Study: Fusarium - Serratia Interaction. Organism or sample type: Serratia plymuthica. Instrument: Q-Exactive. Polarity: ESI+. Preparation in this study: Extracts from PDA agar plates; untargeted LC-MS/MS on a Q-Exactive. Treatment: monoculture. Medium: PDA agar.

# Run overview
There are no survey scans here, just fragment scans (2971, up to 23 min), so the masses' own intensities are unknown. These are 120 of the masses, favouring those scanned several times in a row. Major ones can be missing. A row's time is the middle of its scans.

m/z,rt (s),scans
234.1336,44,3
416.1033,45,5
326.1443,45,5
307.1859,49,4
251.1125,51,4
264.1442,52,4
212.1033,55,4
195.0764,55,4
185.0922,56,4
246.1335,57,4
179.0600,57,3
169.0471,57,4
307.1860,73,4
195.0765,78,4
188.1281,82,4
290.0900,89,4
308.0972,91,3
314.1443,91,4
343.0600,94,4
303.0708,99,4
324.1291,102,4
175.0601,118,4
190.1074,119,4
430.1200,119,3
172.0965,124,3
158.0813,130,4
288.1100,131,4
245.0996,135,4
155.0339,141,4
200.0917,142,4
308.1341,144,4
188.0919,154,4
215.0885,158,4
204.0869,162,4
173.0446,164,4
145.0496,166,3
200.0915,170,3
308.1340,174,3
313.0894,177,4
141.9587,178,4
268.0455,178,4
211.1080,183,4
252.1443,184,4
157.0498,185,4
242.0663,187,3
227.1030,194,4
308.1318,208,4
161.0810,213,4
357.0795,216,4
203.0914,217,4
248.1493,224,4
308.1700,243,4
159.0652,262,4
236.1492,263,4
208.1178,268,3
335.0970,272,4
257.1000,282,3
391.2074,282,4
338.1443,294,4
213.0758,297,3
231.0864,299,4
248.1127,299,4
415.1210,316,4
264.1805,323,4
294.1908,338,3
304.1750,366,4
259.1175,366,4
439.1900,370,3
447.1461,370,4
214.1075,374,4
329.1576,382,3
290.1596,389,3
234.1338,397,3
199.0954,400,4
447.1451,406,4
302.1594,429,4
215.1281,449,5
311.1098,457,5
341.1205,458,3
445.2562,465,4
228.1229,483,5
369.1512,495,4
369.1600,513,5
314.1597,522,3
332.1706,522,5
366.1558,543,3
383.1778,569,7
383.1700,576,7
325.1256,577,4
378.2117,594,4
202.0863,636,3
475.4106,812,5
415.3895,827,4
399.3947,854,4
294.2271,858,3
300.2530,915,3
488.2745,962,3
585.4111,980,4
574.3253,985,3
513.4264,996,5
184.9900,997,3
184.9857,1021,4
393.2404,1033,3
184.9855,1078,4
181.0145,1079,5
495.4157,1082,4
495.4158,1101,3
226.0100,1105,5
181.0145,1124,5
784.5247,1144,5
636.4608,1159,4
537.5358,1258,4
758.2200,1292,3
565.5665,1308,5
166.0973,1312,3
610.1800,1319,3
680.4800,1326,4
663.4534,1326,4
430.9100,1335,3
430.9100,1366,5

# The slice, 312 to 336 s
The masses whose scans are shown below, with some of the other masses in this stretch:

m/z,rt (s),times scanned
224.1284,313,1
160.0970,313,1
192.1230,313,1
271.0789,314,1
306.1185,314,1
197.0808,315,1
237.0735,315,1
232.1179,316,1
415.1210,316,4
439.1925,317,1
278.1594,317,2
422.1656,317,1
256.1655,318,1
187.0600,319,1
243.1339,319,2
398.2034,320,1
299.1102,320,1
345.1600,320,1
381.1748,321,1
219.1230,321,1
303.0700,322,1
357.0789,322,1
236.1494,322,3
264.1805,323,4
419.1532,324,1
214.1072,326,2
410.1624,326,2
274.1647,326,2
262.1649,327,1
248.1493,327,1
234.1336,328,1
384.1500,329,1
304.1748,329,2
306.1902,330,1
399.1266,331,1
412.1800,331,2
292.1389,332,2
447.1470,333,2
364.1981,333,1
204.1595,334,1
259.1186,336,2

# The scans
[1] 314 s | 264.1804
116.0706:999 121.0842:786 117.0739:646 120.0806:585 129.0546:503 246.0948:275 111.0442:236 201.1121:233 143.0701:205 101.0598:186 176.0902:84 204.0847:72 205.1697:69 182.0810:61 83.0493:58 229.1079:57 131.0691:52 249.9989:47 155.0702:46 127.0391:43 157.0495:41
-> Tentative composition C12H26NO5+.
Fragment ions: 201.1121 = C10H17O4+ | 143.0701 = C7H11O3+ | 129.0546 = C6H9O3+ | 127.0391 = C6H7O3+ | 111.0442 = C6H7O2+ | 101.0598 = C5H9O2+ | 83.0493 = C5H7O+

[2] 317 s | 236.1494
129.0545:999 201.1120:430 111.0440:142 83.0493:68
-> The ion is C10H22NO5+.
Fragment ions: 201.1120 = C10H17O4+ loss of H2O + NH3 | 129.0545 = C6H9O3+ | 111.0440 = C6H7O2+ | 83.0493 = C5H7O+

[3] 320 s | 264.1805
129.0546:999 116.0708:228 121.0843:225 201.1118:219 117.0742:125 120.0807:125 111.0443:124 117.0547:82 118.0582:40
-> Tentative composition C12H26NO5+.
Fragment ions: 201.1118 = C10H17O4+ | 129.0546 = C6H9O3+ | 117.0547 = C5H9O3+ | 111.0443 = C6H7O2+

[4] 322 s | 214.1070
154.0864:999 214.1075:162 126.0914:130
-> The ion is C10H16NO4+. Class: Carboxylic acids and derivatives.
Fragment ions: 214.1075 = C10H16NO4+ (precursor) | 154.0864 = C8H12NO2+ loss of C2H4O2 | 126.0914 = C7H12NO+ loss of C3H4O3

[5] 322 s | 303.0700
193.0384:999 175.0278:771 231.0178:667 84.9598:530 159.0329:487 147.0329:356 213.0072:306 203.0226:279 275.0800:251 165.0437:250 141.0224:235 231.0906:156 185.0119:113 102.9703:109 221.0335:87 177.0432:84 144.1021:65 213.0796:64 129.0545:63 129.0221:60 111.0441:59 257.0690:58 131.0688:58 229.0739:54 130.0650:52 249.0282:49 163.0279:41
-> Small ions: 111.0441 C6H7O2+.

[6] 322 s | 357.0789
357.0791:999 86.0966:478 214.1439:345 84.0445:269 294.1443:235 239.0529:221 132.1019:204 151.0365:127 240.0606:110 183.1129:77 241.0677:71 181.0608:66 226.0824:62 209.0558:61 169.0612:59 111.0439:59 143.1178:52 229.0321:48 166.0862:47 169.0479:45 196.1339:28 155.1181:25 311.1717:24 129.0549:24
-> Small ions: 155.1181 C8H15N2O+, 86.0966 C5H12N+, 84.0445 C4H6NO+. Possible markers: 86.0966 (leucine or isoleucine immonium), 84.0445 (glutamate or glutamine fragment).

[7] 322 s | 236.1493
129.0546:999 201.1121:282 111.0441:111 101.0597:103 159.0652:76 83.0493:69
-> The ion is C10H22NO5+.
Fragment ions: 201.1121 = C10H17O4+ loss of H2O + NH3 | 159.0652 = C7H11O4+ | 129.0546 = C6H9O3+ | 111.0441 = C6H7O2+ | 101.0597 = C5H9O2+ | 83.0493 = C5H7O+

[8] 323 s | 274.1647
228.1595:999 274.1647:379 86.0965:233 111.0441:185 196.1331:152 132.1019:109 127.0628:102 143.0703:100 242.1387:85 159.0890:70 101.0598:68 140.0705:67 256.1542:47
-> Ion C13H24NO5+, likely [M+H]+ of C13H23NO5; structure open. Class: Carboxylic acids and derivatives.
Fragment ions: 274.1647 = C13H24NO5+ (precursor) | 256.1542 = C13H22NO4+ loss of H2O | 242.1387 = C12H20NO4+ loss of CH4O | 228.1595 = C12H22NO3+ loss of CH2O2 | 196.1331 = C11H18NO2+ loss of C2H6O3 | 143.0703 = C7H11O3+ | 140.0705 = C7H10NO2+ | 132.1019 = C6H14NO2+ | 111.0441 = C6H7O2+ | 101.0598 = C5H9O2+ | 86.0965 = C5H12N+

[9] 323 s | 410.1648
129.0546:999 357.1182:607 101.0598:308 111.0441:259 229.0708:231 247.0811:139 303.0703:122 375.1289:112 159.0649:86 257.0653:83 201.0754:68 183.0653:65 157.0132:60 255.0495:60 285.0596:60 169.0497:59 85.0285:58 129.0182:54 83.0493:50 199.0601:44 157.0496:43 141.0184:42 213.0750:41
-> Ion C16H28NO11+, likely [M+NH4]+ of C16H24O11; structure open.
Fragment ions: 375.1289 = C16H23O10+ loss of H2O + NH3 | 357.1182 = C16H21O9+ loss of 2 H2O + NH3 | 247.0811 = C10H15O7+ | 229.0708 = C10H13O6+ | 213.0750 = C10H13O5+ | 201.0754 = C9H13O5+ | 199.0601 = C9H11O5+ | 183.0653 = C9H11O4+ | 169.0497 = C8H9O4+ | 159.0649 = C7H11O4+ | 157.0496 = C7H9O4+ | 157.0132 = C6H5O5+ | 141.0184 = C6H5O4+ | 129.0546 = C6H9O3+ | 129.0182 = C5H5O4+ | 111.0441 = C6H7O2+ | 101.0598 = C5H9O2+ | 85.0285 = C4H5O2+ | 83.0493 = C5H7O+

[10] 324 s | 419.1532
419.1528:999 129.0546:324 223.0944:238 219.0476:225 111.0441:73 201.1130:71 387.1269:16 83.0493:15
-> Small ions: 111.0441 C6H7O2+. Tentative formulas, best first: C16H28NaO11+ 0.40.

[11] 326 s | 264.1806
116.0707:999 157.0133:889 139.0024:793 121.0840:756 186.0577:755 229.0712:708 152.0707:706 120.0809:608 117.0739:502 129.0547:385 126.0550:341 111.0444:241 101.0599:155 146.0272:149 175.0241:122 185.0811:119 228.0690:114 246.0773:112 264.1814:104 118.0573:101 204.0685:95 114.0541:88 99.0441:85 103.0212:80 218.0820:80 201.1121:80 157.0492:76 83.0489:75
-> Tentative composition C12H26NO5+. A better scan would help confirm this. Some main peaks are unassigned, so the spectrum may be mixed.

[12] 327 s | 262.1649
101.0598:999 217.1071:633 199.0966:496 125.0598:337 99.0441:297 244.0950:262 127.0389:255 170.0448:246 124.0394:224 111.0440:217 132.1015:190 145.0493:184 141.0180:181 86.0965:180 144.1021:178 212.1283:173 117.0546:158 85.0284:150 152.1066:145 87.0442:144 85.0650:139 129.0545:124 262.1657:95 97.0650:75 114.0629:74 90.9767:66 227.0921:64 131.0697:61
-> The ion is C12H24NO5+.
Fragment ions: 262.1657 = C12H24NO5+ (precursor) | 217.1071 = C10H17O5+ loss of C2H7N | 212.1283 = C11H18NO3+ | 199.0966 = C10H15O4+ | 152.1066 = C9H14NO+ | 145.0493 = C6H9O4+ | 144.1021 = C7H14NO2+ | 141.0180 = C6H5O4+ | 132.1015 = C6H14NO2+ | 131.0697 = C6H11O3+ | 129.0545 = C6H9O3+ | 127.0389 = C6H7O3+ | 125.0598 = C7H9O2+ | 124.0394 = C6H6NO2+ | 117.0546 = C5H9O3+ | 111.0440 = C6H7O2+ | 101.0598 = C5H9O2+ | 99.0441 = C5H7O2+ | 97.0650 = C6H9O+ | 87.0442 = C4H7O2+ | 86.0965 = C5H12N+ | 85.0650 = C5H9O+ | 85.0284 = C4H5O2+

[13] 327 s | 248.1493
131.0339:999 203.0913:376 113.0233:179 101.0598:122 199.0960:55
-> Ion C11H22NO5+, likely [M+NH4]+ of C11H18O5; structure open.
Fragment ions: 203.0913 = C9H15O5+ loss of C2H7N | 199.0960 = C10H15O4+ | 131.0339 = C5H7O4+ | 113.0233 = C5H5O3+ | 101.0598 = C5H9O2+

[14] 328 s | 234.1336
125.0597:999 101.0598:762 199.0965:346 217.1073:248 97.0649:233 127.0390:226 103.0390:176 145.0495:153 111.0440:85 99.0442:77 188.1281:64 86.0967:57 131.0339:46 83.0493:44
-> Ion C10H20NO5+, likely [M+NH4]+ of C10H16O5; structure open.
Fragment ions: 217.1073 = C10H17O5+ loss of NH3 | 199.0965 = C10H15O4+ loss of H2O + NH3 | 188.1281 = C9H18NO3+ loss of CH2O2 | 145.0495 = C6H9O4+ loss of C4H11NO | 131.0339 = C5H7O4+ | 127.0390 = C6H7O3+ | 125.0597 = C7H9O2+ | 111.0440 = C6H7O2+ | 103.0390 = C4H7O3+ | 101.0598 = C5H9O2+ | 99.0442 = C5H7O2+ | 97.0649 = C6H9O+ | 83.0493 = C5H7O+

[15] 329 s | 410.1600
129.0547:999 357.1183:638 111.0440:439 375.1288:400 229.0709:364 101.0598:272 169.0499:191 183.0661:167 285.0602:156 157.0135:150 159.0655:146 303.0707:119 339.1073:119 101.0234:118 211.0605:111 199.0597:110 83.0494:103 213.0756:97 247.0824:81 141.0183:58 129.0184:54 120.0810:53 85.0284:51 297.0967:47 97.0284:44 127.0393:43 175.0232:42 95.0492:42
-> Small ions: 157.0135 C6H5O5+, 129.0547 C6H9O3+, 120.0810 C8H10N+, 101.0598 C5H9O2+, 101.0234 C4H5O3+, 85.0284 C4H5O2+, 83.0494 C5H7O+.

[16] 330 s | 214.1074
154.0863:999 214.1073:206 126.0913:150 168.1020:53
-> The ion is C10H16NO4+. Class: Carboxylic acids and derivatives.
Fragment ions: 214.1073 = C10H16NO4+ (precursor) | 168.1020 = C9H14NO2+ loss of CH2O2 | 154.0863 = C8H12NO2+ loss of C2H4O2 | 126.0913 = C7H12NO+ loss of C3H4O3

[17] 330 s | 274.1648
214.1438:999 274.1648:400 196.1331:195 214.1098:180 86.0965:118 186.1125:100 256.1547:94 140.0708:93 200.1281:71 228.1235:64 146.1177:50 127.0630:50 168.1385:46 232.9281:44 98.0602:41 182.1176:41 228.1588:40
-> Ion C13H24NO5+, likely [M+H]+ of C13H23NO5; structure open. Class: Carboxylic acids and derivatives.
Fragment ions: 274.1648 = C13H24NO5+ (precursor) | 256.1547 = C13H22NO4+ loss of H2O | 228.1588 = C12H22NO3+ loss of CH2O2 | 228.1235 = C11H18NO4+ loss of C2H6O | 214.1438 = C11H20NO3+ loss of C2H4O2 | 200.1281 = C10H18NO3+ loss of C3H6O2 | 196.1331 = C11H18NO2+ loss of C2H6O3 | 186.1125 = C9H16NO3+ loss of C4H8O2 | 182.1176 = C10H16NO2+ loss of C3H8O3 | 168.1385 = C10H18NO+ | 146.1177 = C7H16NO2+ | 140.0708 = C7H10NO2+ | 98.0602 = C5H8NO+ | 86.0965 = C5H12N+

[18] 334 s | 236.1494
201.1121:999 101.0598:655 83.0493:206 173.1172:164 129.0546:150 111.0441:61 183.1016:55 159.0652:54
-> The ion is C10H22NO5+.
Fragment ions: 201.1121 = C10H17O4+ loss of H2O + NH3 | 183.1016 = C10H15O3+ loss of 2 H2O + NH3 | 173.1172 = C9H17O3+ loss of CH5NO2 | 159.0652 = C7H11O4+ | 129.0546 = C6H9O3+ | 111.0441 = C6H7O2+ | 101.0598 = C5H9O2+ | 83.0493 = C5H7O+

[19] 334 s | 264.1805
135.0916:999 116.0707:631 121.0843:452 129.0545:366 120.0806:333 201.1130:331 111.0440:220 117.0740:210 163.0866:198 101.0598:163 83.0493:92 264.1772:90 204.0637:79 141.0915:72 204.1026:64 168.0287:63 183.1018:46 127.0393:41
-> Tentative composition C12H26NO5+.
Fragment ions: 201.1130 = C10H17O4+ | 183.1018 = C10H15O3+ | 141.0915 = C8H13O2+ | 129.0545 = C6H9O3+ | 127.0393 = C6H7O3+ | 111.0440 = C6H7O2+ | 101.0598 = C5H9O2+ | 83.0493 = C5H7O+

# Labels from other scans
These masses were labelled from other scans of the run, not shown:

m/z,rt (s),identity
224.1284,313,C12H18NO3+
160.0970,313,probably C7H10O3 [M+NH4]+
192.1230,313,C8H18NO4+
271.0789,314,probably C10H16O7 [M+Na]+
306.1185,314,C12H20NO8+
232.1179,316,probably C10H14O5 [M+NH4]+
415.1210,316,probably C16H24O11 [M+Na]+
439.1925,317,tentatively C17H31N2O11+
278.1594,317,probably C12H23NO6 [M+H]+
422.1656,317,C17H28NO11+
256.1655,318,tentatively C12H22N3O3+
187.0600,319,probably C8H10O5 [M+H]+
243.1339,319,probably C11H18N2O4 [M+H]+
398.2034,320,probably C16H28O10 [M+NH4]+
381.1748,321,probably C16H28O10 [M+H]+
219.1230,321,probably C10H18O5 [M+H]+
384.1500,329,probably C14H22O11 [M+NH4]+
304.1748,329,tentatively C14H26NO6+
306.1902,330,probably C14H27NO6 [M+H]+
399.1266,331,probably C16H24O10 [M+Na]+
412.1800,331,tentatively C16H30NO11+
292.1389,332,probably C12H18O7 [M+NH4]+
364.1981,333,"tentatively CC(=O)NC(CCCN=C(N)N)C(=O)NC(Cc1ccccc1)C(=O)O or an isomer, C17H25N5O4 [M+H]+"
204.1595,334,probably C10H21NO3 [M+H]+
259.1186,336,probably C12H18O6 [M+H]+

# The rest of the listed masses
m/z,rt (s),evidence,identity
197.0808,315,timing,probably [M+H-H2O]+ of the molecule that gives 232.1179 (C10H14O5)
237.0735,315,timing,probably [M+Na]+ of the molecule that gives 232.1179 (C10H14O5)
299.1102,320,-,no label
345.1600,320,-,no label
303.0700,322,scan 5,no label
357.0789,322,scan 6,no label
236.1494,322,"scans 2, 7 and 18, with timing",probably [M+NH4]+ of the molecule that gives 219.1230 (C10H18O5)
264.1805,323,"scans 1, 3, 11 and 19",tentatively C12H26NO5+
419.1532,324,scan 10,no label
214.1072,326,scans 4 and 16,C10H16NO4+
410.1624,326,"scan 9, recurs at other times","probably C16H24O11 [M+NH4]+ (perhaps background, or a peak's tail)"
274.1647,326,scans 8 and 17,probably C13H23NO5 [M+H]+
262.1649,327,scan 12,C12H24NO5+
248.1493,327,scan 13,probably C11H18O5 [M+NH4]+
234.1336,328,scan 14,probably C10H16O5 [M+NH4]+
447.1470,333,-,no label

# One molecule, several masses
- At 316 s, 3 masses probably come from one molecule, C10H14O5: 232.1179 [M+NH4]+, 237.0735 [M+Na]+ and 197.0808 [M+H-H2O]+.
- At 321 s, 2 masses probably come from one molecule, C10H18O5: 219.1230 [M+H]+ and 236.1494 [M+NH4]+.